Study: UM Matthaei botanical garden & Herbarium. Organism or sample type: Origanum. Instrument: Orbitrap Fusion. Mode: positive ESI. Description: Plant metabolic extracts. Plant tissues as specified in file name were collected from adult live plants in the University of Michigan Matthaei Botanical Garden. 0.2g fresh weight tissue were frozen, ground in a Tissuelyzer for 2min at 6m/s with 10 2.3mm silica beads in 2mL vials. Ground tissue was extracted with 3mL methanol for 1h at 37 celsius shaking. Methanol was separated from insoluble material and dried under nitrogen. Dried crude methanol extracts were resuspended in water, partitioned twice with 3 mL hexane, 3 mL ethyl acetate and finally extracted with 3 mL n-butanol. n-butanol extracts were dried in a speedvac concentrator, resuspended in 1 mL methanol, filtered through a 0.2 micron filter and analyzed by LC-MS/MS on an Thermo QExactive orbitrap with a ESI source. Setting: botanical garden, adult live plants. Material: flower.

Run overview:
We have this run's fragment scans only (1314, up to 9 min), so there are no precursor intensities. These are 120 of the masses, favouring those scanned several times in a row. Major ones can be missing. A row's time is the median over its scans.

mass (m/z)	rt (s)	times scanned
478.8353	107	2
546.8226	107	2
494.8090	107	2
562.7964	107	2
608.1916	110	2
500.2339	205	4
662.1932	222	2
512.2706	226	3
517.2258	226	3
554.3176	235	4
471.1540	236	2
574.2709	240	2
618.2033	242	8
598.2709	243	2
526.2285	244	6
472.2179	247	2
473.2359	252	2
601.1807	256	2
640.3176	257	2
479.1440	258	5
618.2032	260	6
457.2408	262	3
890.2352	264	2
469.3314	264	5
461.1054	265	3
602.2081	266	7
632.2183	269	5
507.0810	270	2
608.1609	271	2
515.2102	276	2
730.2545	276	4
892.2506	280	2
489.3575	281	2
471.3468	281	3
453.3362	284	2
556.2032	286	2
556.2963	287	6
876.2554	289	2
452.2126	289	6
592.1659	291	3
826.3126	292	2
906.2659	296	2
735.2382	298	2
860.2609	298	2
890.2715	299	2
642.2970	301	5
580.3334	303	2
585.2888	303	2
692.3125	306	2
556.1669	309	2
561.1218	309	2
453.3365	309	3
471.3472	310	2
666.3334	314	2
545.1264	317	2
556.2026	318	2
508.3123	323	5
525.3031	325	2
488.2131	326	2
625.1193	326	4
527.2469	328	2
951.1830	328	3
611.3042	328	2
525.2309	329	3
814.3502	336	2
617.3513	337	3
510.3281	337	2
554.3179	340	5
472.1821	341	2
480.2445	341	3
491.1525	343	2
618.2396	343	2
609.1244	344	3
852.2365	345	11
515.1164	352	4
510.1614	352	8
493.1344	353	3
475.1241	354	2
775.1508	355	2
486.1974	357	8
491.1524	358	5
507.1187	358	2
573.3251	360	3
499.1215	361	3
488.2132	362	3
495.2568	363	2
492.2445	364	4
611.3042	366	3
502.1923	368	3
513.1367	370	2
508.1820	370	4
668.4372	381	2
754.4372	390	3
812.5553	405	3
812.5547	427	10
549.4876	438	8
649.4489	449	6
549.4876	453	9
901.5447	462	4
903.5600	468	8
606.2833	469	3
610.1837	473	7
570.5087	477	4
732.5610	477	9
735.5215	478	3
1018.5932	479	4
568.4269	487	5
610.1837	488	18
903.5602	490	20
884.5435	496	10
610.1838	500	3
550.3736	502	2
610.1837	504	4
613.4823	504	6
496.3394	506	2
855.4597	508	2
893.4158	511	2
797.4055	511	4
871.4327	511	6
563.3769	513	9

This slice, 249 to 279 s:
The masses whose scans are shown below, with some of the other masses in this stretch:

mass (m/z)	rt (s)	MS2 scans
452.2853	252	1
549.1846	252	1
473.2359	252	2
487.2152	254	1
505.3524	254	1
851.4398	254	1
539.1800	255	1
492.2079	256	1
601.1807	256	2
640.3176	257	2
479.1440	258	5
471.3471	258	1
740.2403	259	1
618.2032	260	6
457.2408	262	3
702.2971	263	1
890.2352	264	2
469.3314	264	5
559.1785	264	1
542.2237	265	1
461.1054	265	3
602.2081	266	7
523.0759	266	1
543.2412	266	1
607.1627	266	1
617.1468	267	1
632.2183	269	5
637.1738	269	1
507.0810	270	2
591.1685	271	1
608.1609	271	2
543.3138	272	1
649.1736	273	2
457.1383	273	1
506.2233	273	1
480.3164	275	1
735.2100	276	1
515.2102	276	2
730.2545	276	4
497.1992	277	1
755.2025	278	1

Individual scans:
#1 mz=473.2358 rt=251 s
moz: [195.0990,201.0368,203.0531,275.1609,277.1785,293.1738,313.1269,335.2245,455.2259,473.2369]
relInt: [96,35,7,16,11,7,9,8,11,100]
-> Likely formula C21H38O10 ([M+Na]+, ion C21H38NaO10+). Estimated probability 0.98.
Annotated peaks: 473.2369: C21H38NaO10+ precursor; 455.2259: C21H36NaO9+; 313.1269: C13H22NaO7+; 293.1738: C15H26NaO4+; 277.1785: C15H26NaO3+; 275.1609: C15H24NaO3+; 203.0531: C6H12NaO6+; 201.0368: C6H10NaO6+; 195.0990: C9H16NaO3+

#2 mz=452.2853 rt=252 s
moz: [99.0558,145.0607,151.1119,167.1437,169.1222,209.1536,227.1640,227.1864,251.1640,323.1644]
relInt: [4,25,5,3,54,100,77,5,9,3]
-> Best ion formula, uncertain: C21H42NO9+. Estimated probability 0.85.
Annotated peaks: 227.1640: C13H23O3+; 209.1536: C13H21O2+; 169.1222: C10H17O2+; 151.1119: C10H15O+

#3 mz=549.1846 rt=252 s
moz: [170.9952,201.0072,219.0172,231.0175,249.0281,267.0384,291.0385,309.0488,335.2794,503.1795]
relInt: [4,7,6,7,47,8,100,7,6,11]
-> Best ion formula, uncertain: C23H33O15+. This scan alone may not settle the call.

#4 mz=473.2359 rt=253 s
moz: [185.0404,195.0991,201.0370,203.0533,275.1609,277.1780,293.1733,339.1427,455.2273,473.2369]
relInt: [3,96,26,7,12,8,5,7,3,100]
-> Likely formula C21H38O10 ([M+Na]+, ion C21H38NaO10+). Estimated probability 0.99.
Annotated peaks: 473.2369: C21H38NaO10+ precursor; 339.1427: C15H24NaO7+; 293.1733: C15H26NaO4+; 277.1780: C15H26NaO3+; 275.1609: C15H24NaO3+; 203.0533: C6H12NaO6+; 201.0370: C6H10NaO6+; 195.0991: C9H16NaO3+

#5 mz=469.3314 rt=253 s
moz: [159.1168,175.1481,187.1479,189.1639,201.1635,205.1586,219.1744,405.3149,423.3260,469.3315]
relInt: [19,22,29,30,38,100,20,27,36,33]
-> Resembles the [M+H]+ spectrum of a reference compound (C=C(C)C1CCC2(C(=O)O)CCC3(C)C(CCC4C5(C)CCC(=O)C(C)(C)C5C(O)CC43C)C12, m/z 471.3469); the precursor differs by -H2. Likely C30H44O4, observed as [M+H]+. Likely change: two fewer hydrogens (one more ring or double bond). Treat the relationship as a lead only.
Annotated peaks: 469.3315: C30H45O4+ precursor; 405.3149: C29H41O+; 219.1744: C15H23O+; 205.1586: C14H21O+; 201.1635: C15H21+; 189.1639: C14H21+; 187.1479: C14H19+; 175.1481: C13H19+; 159.1168: C12H15+

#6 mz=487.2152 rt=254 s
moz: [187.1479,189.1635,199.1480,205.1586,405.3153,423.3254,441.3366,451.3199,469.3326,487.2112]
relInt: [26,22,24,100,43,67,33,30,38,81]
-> Formula: undetermined. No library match.

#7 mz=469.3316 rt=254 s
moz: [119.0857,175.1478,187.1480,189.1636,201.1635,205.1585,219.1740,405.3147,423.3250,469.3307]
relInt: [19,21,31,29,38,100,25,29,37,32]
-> Level 3: related to the [M+H]+ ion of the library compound, C=C(C)C1CCC2(C(=O)O)CCC3(C)C(CCC4C5(C)CCC(=O)C(C)(C)C5C(O)CC43C)C12, with -H2 (-2.0157 Da). So [M+H]+ of C30H44O4. Treat the relationship as a lead only.
Annotated peaks: 469.3307: C30H45O4+ precursor; 405.3147: C29H41O+; 219.1740: C15H23O+; 205.1585: C14H21O+; 201.1635: C15H21+; 189.1636: C14H21+; 187.1480: C14H19+; 175.1478: C13H19+; 119.0857: C9H11+

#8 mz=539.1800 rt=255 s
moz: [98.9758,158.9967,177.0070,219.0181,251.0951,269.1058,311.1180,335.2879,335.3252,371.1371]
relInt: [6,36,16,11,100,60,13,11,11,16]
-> Candidate ion formulas, none certain: C22H37O11P2+ 0.19. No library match.

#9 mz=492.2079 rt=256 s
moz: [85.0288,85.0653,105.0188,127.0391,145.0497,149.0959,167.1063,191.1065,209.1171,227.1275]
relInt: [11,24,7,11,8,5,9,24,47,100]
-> Likely formula C21H30O12 ([M+NH4]+, ion C21H34NO12+). Estimated probability 0.99. Class: Fatty Acyls.
Structure candidates for C21H30O12 [M+NH4]+, most likely first: O=C(O)CC(=O)OCC1OC(OCCC=CCC2C(=O)CCC2CC(=O)O)C(O)C(O)C1O (in silico) (0.16); none of these (0.84)
Annotated peaks: 227.1275: C12H19O4+; 209.1171: C12H17O3+; 191.1065: C12H15O2+; 167.1063: C10H15O2+; 149.0959: C10H13O+; 145.0497: C6H9O4+; 127.0391: C6H7O3+; 105.0188: C3H5O4+; 85.0653: C5H9O+; 85.0288: C4H5O2+

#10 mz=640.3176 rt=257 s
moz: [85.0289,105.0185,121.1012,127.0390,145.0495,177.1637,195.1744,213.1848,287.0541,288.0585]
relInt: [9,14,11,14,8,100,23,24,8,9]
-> Likely formula C28H46O15 ([M+NH4]+, ion C28H50NO15+). Estimated probability 0.98. Class: Prenol lipids.
Annotated peaks: 287.0541: C15H11O6+; 213.1848: C13H25O2+; 195.1744: C13H23O+; 177.1637: C13H21+; 145.0495: C6H9O4+; 127.0390: C6H7O3+; 121.1012: C9H13+; 105.0185: C3H5O4+; 85.0289: C4H5O2+

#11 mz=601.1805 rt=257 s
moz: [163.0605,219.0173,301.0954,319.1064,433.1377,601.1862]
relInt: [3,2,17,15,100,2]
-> Best ion formula, uncertain: C28H32NaO13+. The selected precursor is its M+2 isotope peak.

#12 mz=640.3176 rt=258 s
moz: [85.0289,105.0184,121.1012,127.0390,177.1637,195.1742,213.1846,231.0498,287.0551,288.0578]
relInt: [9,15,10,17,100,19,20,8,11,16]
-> Likely formula C28H46O15 ([M+NH4]+, ion C28H50NO15+). Estimated probability 0.98. Class: Prenol lipids.
Annotated peaks: 287.0551: C15H11O6+; 231.0498: C9H11O7+; 213.1846: C13H25O2+; 195.1742: C13H23O+; 177.1637: C13H21+; 127.0390: C6H7O3+; 121.1012: C9H13+; 105.0184: C3H5O4+; 85.0289: C4H5O2+

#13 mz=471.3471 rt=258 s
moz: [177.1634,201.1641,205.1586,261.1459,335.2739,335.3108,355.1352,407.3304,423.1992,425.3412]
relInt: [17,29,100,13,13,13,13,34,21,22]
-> Composition C30H47O4+; not identified further. Estimated probability 1.00.
Annotated peaks: 425.3412: C29H45O2+; 407.3304: C29H43O+; 335.2739: C25H35+; 205.1586: C14H21O+; 201.1641: C15H21+; 177.1634: C13H21+

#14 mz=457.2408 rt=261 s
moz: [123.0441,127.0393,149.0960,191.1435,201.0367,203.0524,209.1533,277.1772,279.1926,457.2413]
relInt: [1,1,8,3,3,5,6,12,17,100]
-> Likely formula C21H38O9 ([M+Na]+, ion C21H38NaO9+). Estimated probability 0.93.
Annotated peaks: 457.2413: C21H38NaO9+ precursor; 279.1926: C15H28NaO3+; 277.1772: C15H26NaO3+; 209.1533: C13H21O2+; 203.0524: C6H12NaO6+; 201.0367: C6H10NaO6+; 191.1435: C13H19O+; 149.0960: C10H13O+; 127.0393: C6H7O3+; 123.0441: C7H7O2+

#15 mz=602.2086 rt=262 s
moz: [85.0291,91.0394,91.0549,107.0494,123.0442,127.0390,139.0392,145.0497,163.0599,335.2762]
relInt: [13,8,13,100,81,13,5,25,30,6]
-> Likely formula C26H32O15 ([M+NH4]+, ion C26H36NO15+). Estimated probability 0.97.
Annotated peaks: 163.0599: C6H11O5+; 145.0497: C6H9O4+; 139.0392: C7H7O3+; 127.0390: C6H7O3+; 123.0442: C7H7O2+; 107.0494: C7H7O+; 91.0549: C7H7+; 91.0394: C3H7O3+; 85.0291: C4H5O2+

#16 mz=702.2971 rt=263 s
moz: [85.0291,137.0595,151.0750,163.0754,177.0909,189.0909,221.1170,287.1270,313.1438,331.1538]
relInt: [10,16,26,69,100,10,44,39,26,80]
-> Likely formula C32H44O16 ([M+NH4]+, ion C32H48NO16+). Estimated probability 0.99. Class: 2-arylbenzofuran flavonoids.
Annotated peaks: 331.1538: C19H23O5+; 313.1438: C19H21O4+; 287.1270: C17H19O4+; 221.1170: C13H17O3+; 189.0909: C12H13O2+; 177.0909: C11H13O2+; 163.0754: C10H11O2+; 151.0750: C9H11O2+; 137.0595: C8H9O2+; 85.0291: C4H5O2+

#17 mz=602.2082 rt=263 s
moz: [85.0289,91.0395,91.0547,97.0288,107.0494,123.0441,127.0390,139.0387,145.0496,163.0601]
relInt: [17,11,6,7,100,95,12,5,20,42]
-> Likely formula C26H32O15 ([M+NH4]+, ion C26H36NO15+). Estimated probability 0.98.
Annotated peaks: 163.0601: C6H11O5+; 145.0496: C6H9O4+; 139.0387: C7H7O3+; 127.0390: C6H7O3+; 123.0441: C7H7O2+; 107.0494: C7H7O+; 97.0288: C5H5O2+; 91.0547: C7H7+; 91.0395: C3H7O3+; 85.0289: C4H5O2+

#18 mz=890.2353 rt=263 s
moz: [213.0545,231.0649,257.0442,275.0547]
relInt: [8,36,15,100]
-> Best ion formula, uncertain: C40H44NO22+. Another ion of the same compound would help confirm this. Estimated probability 0.55.
Annotated peaks: 275.0547: C14H11O6+; 257.0442: C14H9O5+; 231.0649: C13H11O4+; 213.0545: C13H9O3+

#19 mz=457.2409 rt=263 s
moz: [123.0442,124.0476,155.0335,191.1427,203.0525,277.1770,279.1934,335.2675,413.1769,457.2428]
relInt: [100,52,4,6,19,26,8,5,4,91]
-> Likely formula C21H38O9 ([M+Na]+, ion C21H38NaO9+). This scan alone may not settle the call. Estimated probability 0.91.
Annotated peaks: 457.2428: C21H38NaO9+ precursor; 413.1769: C18H30NaO9+; 279.1934: C15H28NaO3+; 277.1770: C15H26NaO3+; 203.0525: C6H12NaO6+; 191.1427: C13H19O+; 123.0442: C7H7O2+

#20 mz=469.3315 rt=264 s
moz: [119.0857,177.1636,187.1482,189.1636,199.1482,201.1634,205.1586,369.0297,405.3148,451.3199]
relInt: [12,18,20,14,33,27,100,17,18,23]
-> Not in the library, but it fragments like Maslinic acid (CC1(C)CCC2(C(=O)O)CCC3(C)C(=CCC4C5(C)CC(O)C(O)C(C)(C)C5CCC43C)C2C1) offset by -4.0313 = -H4. That gives C30H44O4 ([M+H]+). Treat the relationship as a lead only.
Annotated peaks: 405.3148: C29H41O+; 205.1586: C14H21O+; 201.1634: C15H21+; 199.1482: C15H19+; 189.1636: C14H21+; 187.1482: C14H19+; 177.1636: C13H21+; 119.0857: C9H11+

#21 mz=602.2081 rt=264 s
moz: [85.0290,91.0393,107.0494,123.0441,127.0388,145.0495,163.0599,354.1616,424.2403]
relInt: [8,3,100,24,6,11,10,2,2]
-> Likely formula C26H32O15 ([M+NH4]+, ion C26H36NO15+). Estimated probability 0.97.
Annotated peaks: 163.0599: C6H11O5+; 145.0495: C6H9O4+; 127.0388: C6H7O3+; 123.0441: C7H7O2+; 107.0494: C7H7O+; 85.0290: C4H5O2+

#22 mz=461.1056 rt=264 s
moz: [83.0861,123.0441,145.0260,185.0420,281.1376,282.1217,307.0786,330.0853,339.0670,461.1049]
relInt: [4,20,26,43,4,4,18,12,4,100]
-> Likely formula C20H22O11 ([M+Na]+, ion C20H22NaO11+). Estimated probability 0.97. Class: Organooxygen compounds.
Structure candidates for C20H22O11 [M+Na]+, most likely first: Oreganol, O=C(OCc1ccc(OC2OC(CO)C(O)C(O)C2O)c(O)c1)c1ccc(O)c(O)c1 (0.18); none of these (0.82)
Annotated peaks: 461.1049: C20H22NaO11+ precursor; 307.0786: C13H16NaO7+; 185.0420: C6H10NaO5+; 145.0260: C7H6NaO2+; 123.0441: C7H7O2+; 83.0861: C6H11+

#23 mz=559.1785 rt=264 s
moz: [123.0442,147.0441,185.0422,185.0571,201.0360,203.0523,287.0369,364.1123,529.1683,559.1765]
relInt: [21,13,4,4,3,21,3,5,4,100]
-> Likely formula C26H32O12 ([M+Na]+, ion C26H32NaO12+). Estimated probability 0.96.
Structure candidates for C26H32O12 [M+Na]+, most likely first: 1-Hydroxypinoresinol 1-O-glucoside, COc1cc(C2OCC3(OC4OC(CO)C(O)C(O)C4O)C(c4ccc(O)c(OC)c4)OCC23)ccc1O (0.17); COc1cc(C(=O)C(CO)Oc2ccc(C=CCOC3OC(CO)C(O)C(O)C3O)cc2OC)ccc1O (in silico) (0.12); COc1cc(C=CCO)ccc1OC(CO)C(OC1OC(CO)C(O)C(O)C1O)c1ccc2c(c1)OCO2 (in silico) (0.05); none of these (0.66)
Annotated peaks: 559.1765: C26H32NaO12+ precursor; 529.1683: C25H30NaO11+; 364.1123: C16H21NaO8+•; 287.0369: C9H12NaO9+; 203.0523: C6H12NaO6+; 185.0571: C10H10NaO2+; 185.0422: C6H10NaO5+; 147.0441: C9H7O2+; 123.0442: C7H7O2+

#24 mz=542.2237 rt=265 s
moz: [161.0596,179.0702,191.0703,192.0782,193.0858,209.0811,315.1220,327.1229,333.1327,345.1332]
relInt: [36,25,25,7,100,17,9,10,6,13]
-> Likely formula C25H32O12 ([M+NH4]+, ion C25H36NO12+). Estimated probability 0.98.
Annotated peaks: 345.1332: C19H21O6+; 333.1327: C18H21O6+; 315.1220: C18H19O5+; 209.0811: C11H13O4+; 193.0858: C11H13O3+; 191.0703: C11H11O3+; 179.0702: C10H11O3+; 161.0596: C10H9O2+

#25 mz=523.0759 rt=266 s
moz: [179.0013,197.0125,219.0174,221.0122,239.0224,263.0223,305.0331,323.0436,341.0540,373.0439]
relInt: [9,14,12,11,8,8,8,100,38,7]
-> Candidate ion formulas, none certain: C20H19N4O11S+ 0.25. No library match.

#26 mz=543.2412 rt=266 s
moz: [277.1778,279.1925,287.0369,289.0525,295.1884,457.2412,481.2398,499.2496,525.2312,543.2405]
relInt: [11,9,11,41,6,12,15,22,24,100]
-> Likely formula C24H40O12 ([M+Na]+, ion C24H40NaO12+). Estimated probability 0.92.
Annotated peaks: 543.2405: C24H40NaO12+ precursor; 525.2312: C24H38NaO11+; 499.2496: C23H40NaO10+; 481.2398: C23H38NaO9+; 457.2412: C21H38NaO9+; 295.1884: C15H28NaO4+; 289.0525: C9H14NaO9+; 287.0369: C9H12NaO9+; 279.1925: C15H28NaO3+; 277.1778: C15H26NaO3+

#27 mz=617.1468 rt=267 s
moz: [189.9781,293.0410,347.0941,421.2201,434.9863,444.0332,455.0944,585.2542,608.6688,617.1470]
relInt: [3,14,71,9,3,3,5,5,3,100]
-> Likely formula C27H30O15 ([M+Na]+, ion C27H30NaO15+). Estimated probability 0.94.
Structure candidates for C27H30O15 [M+Na]+, most likely first: Oroxin B, O=c1cc(-c2ccccc2)oc2cc(OC3OC(COC4OC(CO)C(O)C(O)C4O)C(O)C(O)C3O)c(O)c(O)c12 (0.10); genistin 7-gentiobioside, O=c1c(-c2ccc(O)cc2)coc2cc(OC3OC(COC4OC(CO)C(O)C(O)C4O)C(O)C(O)C3O)cc(O)c12 (0.04); none of these (0.86)
Annotated peaks: 617.1470: C27H30NaO15+ precursor; 455.0944: C21H20NaO10+; 347.0941: C12H20NaO10+; 293.0410: C15H10NaO5+

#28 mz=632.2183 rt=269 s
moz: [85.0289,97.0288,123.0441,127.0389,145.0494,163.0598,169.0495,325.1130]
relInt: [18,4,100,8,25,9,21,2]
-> Likely formula C27H34O16 ([M+NH4]+, ion C27H38NO16+). Estimated probability 0.99.
Annotated peaks: 169.0495: C8H9O4+; 163.0598: C6H11O5+; 145.0494: C6H9O4+; 127.0389: C6H7O3+; 123.0441: C7H7O2+; 85.0289: C4H5O2+

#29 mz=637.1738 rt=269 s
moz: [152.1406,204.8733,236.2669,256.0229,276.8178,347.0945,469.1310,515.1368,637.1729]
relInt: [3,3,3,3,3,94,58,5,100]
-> Elutes with scan 28, and together they fit one molecule, C27H34O16, as [M+NH4]+ there and [M+Na]+ here. That would make the ion C27H34NaO16+.
Structure candidates for C27H34O16 [M+Na]+, most likely first: COc1cc(C(=O)OCc2ccc(OC3OC(COC4OC(CO)C(O)C(O)C4O)C(O)C(O)C3O)c(O)c2)ccc1O (in silico) (0.19); none of these (0.81)
Annotated peaks: 637.1729: C27H34NaO16+ precursor; 515.1368: C20H28NaO14+; 469.1310: C19H26NaO12+; 347.0945: C12H20NaO10+

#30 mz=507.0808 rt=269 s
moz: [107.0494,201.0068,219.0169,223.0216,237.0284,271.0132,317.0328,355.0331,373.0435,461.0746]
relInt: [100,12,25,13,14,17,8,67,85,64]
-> Losses from the precursor: CH2O2 to 461.0746. By mass alone: 107.0494 C7H7O+. Candidate ion formulas, none certain: C20H19N4O10S+ 0.11. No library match.

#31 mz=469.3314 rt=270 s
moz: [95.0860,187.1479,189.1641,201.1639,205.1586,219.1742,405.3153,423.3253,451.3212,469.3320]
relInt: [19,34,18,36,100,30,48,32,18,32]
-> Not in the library, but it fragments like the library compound (C=C(C)C1CCC2(C(=O)O)CCC3(C)C(CCC4C5(C)CCC(=O)C(C)(C)C5C(O)CC43C)C12) offset by -2.0157 = -H2. That gives C30H44O4 ([M+H]+). Treat the relationship as a lead only.
Annotated peaks: 469.3320: C30H45O4+ precursor; 451.3212: C30H43O3+; 405.3153: C29H41O+; 219.1742: C15H23O+; 205.1586: C14H21O+; 201.1639: C15H21+; 189.1641: C14H21+; 187.1479: C14H19+; 95.0860: C7H11+

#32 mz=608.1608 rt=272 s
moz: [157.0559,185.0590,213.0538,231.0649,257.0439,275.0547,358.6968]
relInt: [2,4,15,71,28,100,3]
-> Level 4: C27H30NO15+.
Annotated peaks: 275.0547: C14H11O6+; 257.0439: C14H9O5+; 231.0649: C13H11O4+; 213.0538: C13H9O3+

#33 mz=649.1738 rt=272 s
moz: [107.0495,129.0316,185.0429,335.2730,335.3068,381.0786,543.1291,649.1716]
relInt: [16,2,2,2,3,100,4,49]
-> Composition C28H34NaO16+; not identified further. Estimated probability 0.92.
Annotated peaks: 649.1716: C28H34NaO16+ precursor; 381.0786: C15H18NaO10+; 107.0495: C7H7O+

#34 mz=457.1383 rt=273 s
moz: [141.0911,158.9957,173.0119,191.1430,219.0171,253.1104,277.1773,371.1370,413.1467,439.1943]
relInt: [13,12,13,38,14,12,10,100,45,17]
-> Losses from the precursor: C3H2O3 to 371.1370. By mass alone: 141.0911 C8H13O2+. Formula: undetermined. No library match.

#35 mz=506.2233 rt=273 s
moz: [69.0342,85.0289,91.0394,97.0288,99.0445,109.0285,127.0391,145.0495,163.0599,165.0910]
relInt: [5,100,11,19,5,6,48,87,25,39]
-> Level 3: related to the [M+NH4]+ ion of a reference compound, C=CCc1ccc(OC2OC(COC3OC(CO)C(O)C(O)C3O)C(O)C(O)C2O)c(O)c1, with +CH2 (+14.0157 Da). Formula C22H32O12, [M+NH4]+. Reads as one more CH2 (methylated form or homolog). Treat the relationship as a lead only.
Annotated peaks: 165.0910: C10H13O2+; 163.0599: C6H11O5+; 145.0495: C6H9O4+; 127.0391: C6H7O3+; 109.0285: C6H5O2+; 99.0445: C5H7O2+; 97.0288: C5H5O2+; 91.0394: C3H7O3+; 85.0289: C4H5O2+; 69.0342: C4H5O+

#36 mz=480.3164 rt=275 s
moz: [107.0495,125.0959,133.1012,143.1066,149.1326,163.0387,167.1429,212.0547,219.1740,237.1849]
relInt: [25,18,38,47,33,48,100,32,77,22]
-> Composition C23H46NO9+; not identified further. Estimated probability 0.94.
Annotated peaks: 237.1849: C15H25O2+; 219.1740: C15H23O+; 212.0547: C9H10NO5+; 167.1429: C11H19O+; 163.0387: C9H7O3+; 149.1326: C11H17+; 143.1066: C8H15O2+; 133.1012: C10H13+; 125.0959: C8H13O+; 107.0495: C7H7O+

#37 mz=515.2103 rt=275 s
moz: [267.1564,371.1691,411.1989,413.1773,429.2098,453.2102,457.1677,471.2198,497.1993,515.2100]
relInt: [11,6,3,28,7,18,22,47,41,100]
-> Likely formula C22H36O12 ([M+Na]+, ion C22H36NaO12+). Estimated probability 0.89.
Annotated peaks: 515.2100: C22H36NaO12+ precursor; 497.1993: C22H34NaO11+; 471.2198: C21H36NaO10+; 457.1677: C19H30NaO11+; 453.2102: C21H34NaO9+; 429.2098: C19H34NaO9+; 413.1773: C18H30NaO9+; 411.1989: C19H32NaO8+; 267.1564: C13H24NaO4+

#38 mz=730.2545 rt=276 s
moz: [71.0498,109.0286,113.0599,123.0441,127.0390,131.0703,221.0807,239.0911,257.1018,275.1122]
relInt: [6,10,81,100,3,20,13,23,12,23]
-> Likely formula C32H40O18 ([M+NH4]+, ion C32H44NO18+). Estimated probability 0.88.
Annotated peaks: 275.1122: C12H19O7+; 257.1018: C12H17O6+; 239.0911: C12H15O5+; 221.0807: C12H13O4+; 131.0703: C6H11O3+; 123.0441: C7H7O2+; 113.0599: C6H9O2+; 109.0286: C6H5O2+; 71.0498: C4H7O+

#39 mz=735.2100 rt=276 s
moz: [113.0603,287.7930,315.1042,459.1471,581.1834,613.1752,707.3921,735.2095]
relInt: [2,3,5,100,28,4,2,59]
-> Elutes with scan 38, and together they fit one molecule, C32H40O18, as [M+NH4]+ there and [M+Na]+ here. That would make the ion C32H40NaO18+.
Annotated peaks: 735.2095: C32H40NaO18+ precursor; 581.1834: C25H34NaO14+; 459.1471: C18H28NaO12+; 315.1042: C12H20NaO8+

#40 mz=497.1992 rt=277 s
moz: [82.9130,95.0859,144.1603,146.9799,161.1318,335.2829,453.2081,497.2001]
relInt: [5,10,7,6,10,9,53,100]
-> Likely formula C22H34O11 ([M+Na]+, ion C22H34NaO11+). This scan alone may not settle the call. Estimated probability 0.88.
Annotated peaks: 497.2001: C22H34NaO11+ precursor; 453.2081: C21H34NaO9+; 161.1318: C12H17+; 95.0859: C7H11+

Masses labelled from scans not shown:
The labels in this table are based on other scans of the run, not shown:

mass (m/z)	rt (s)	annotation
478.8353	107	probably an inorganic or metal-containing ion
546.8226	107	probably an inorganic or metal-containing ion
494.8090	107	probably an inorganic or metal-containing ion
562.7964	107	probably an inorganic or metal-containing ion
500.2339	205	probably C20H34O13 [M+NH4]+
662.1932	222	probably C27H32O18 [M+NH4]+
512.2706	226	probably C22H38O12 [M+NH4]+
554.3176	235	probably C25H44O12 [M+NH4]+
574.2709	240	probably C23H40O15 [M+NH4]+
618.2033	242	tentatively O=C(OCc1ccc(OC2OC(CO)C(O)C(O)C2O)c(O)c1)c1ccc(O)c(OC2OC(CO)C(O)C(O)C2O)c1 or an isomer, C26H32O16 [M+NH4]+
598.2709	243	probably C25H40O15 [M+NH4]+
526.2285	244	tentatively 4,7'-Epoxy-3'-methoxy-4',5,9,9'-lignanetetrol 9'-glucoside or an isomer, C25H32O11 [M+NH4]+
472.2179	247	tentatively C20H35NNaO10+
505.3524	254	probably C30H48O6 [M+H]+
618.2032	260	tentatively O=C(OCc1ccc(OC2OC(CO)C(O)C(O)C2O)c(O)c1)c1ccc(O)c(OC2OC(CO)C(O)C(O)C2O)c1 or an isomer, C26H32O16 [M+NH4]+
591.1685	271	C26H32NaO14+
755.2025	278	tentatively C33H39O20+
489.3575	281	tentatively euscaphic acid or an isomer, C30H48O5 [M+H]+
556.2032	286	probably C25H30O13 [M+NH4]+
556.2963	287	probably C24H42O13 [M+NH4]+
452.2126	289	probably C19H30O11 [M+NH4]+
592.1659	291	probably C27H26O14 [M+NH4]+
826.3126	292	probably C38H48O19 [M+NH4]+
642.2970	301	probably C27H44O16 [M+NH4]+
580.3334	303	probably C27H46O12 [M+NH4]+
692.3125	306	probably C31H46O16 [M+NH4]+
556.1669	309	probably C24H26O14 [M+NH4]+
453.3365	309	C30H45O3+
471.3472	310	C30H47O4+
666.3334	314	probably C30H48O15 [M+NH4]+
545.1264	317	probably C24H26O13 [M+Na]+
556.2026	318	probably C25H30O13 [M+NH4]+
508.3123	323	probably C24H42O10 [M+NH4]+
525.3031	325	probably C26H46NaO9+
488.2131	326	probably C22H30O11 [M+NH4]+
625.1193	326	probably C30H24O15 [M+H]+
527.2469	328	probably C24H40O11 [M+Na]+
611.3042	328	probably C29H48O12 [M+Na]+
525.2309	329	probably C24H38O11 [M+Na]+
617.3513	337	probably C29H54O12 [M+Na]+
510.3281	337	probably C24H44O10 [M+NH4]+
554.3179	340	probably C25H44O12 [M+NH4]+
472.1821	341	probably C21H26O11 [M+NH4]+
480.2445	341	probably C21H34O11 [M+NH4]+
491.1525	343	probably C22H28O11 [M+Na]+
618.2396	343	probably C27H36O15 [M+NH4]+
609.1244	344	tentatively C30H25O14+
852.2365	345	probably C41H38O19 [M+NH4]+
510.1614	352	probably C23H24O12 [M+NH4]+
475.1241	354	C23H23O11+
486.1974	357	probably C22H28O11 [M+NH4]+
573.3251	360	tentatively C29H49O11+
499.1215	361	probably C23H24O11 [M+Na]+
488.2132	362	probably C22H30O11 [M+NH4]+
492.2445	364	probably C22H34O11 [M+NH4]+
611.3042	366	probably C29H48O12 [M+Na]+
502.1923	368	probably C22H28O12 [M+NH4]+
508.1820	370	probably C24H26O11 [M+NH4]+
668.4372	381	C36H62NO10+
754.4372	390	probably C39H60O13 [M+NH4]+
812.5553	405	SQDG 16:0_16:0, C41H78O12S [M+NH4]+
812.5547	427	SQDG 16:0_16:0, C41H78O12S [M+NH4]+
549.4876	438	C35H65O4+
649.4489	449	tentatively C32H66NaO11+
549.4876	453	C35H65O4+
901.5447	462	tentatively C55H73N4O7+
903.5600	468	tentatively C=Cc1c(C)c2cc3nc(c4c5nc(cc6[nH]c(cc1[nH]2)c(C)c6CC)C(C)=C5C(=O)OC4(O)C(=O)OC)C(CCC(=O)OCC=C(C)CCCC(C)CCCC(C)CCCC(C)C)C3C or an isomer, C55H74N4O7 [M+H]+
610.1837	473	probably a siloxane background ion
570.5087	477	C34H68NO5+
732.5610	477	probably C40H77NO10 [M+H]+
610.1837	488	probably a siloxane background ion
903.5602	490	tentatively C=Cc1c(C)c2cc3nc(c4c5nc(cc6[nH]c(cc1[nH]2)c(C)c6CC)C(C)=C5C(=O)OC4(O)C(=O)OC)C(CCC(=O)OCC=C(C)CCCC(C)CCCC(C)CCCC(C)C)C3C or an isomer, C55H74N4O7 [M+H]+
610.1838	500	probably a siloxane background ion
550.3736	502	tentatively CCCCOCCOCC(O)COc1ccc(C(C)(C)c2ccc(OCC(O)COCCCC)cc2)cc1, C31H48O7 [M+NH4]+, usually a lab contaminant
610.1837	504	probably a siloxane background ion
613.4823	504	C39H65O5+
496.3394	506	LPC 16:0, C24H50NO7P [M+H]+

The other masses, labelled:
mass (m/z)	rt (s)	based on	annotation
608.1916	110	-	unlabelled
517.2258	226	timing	probably [M+Na]+ of the molecule that gives 512.2706 (C22H38O12)
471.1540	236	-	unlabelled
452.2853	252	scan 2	tentatively C21H42NO9+
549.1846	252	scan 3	tentatively C23H33O15+
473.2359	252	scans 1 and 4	probably C21H38O10 [M+Na]+
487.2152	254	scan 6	unlabelled
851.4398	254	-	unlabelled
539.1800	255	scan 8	unlabelled
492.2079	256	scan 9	probably C21H30O12 [M+NH4]+
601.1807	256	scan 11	perhaps an isotope peak of C28H32NaO13+
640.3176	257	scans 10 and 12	probably C28H46O15 [M+NH4]+
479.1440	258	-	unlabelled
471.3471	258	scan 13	C30H47O4+
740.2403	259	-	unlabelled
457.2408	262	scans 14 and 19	probably C21H38O9 [M+Na]+
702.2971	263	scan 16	probably C32H44O16 [M+NH4]+
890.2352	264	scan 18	tentatively C40H44NO22+
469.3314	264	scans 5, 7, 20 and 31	probably C30H44O4 [M+H]+
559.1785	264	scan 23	probably C26H32O12 [M+Na]+
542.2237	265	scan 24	probably C25H32O12 [M+NH4]+
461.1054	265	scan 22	probably C20H22O11 [M+Na]+
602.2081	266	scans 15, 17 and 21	probably C26H32O15 [M+NH4]+
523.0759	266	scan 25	unlabelled
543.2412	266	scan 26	probably C24H40O12 [M+Na]+
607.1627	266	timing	probably [M+Na]+ of the molecule that gives 602.2081 (C26H32O15)
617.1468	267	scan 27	probably C27H30O15 [M+Na]+
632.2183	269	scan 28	probably C27H34O16 [M+NH4]+
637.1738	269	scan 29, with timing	probably [M+Na]+ of the molecule that gives 632.2183 (C27H34O16)
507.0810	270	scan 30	unlabelled
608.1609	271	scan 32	C27H30NO15+
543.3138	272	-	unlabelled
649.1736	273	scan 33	C28H34NaO16+
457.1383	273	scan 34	unlabelled
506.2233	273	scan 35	probably C22H32O12 [M+NH4]+
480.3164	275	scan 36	C23H46NO9+
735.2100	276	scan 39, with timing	probably [M+Na]+ of the molecule that gives 730.2545 (C32H40O18)
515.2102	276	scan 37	probably C22H36O12 [M+Na]+
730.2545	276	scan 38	probably C32H40O18 [M+NH4]+
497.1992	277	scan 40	probably C22H34O11 [M+Na]+
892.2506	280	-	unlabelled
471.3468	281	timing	probably [M+H-H2O]+ of the molecule that gives 489.3575 (tentatively euscaphic acid or an isomer)
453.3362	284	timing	probably [M+H-2H2O]+ of the molecule that gives 489.3575 (tentatively euscaphic acid or an isomer)
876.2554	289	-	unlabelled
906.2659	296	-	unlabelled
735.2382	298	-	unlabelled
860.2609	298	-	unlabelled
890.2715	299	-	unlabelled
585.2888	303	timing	probably [M+Na]+ of the molecule that gives 580.3334 (C27H46O12)
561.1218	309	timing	probably [M+Na]+ of the molecule that gives 556.1669 (C24H26O14)
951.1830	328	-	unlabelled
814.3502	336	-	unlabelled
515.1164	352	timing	probably [M+Na]+ of the molecule that gives 510.1614 (C23H24O12)
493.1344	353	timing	probably [M+H]+ of the molecule that gives 510.1614 (C23H24O12)
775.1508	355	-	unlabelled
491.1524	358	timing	probably [M+Na]+ of the molecule that gives 486.1974 (C22H28O11)
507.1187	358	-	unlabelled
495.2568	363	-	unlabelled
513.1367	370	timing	probably [M+Na]+ of the molecule that gives 508.1820 (C24H26O11)
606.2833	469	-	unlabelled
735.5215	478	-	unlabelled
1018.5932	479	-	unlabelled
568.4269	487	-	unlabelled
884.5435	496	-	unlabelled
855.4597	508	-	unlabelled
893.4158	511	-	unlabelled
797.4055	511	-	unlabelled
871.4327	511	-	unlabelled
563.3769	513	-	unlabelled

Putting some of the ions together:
- At 226 s, 2 masses probably come from one molecule, C22H38O12: 512.2706 [M+NH4]+ and 517.2258 [M+Na]+.
- At 266 s, 2 masses probably come from one molecule, C26H32O15: 602.2081 [M+NH4]+ and 607.1627 [M+Na]+.
- At 269 s, 2 masses probably come from one molecule, C27H34O16: 632.2183 [M+NH4]+ and 637.1738 [M+Na]+.
- At 276 s, 2 masses probably come from one molecule, C32H40O18: 730.2545 [M+NH4]+ and 735.2100 [M+Na]+.
- At 281 s, 3 masses probably come from one molecule, tentatively euscaphic acid or an isomer (C30H48O5): 489.3575 [M+H]+, 471.3468 [M+H-H2O]+ and 453.3362 [M+H-2H2O]+.
- At 303 s, 2 masses probably come from one molecule, C27H46O12: 580.3334 [M+NH4]+ and 585.2888 [M+Na]+.
- At 309 s, 2 masses probably come from one molecule, C24H26O14: 556.1669 [M+NH4]+ and 561.1218 [M+Na]+.
- At 352 s, 3 masses probably come from one molecule, C23H24O12: 510.1614 [M+NH4]+, 493.1344 [M+H]+ and 515.1164 [M+Na]+.
- At 357 s, 2 masses probably come from one molecule, C22H28O11: 486.1974 [M+NH4]+ and 491.1524 [M+Na]+.
- At 370 s, 2 masses probably come from one molecule, C24H26O11: 508.1820 [M+NH4]+ and 513.1367 [M+Na]+.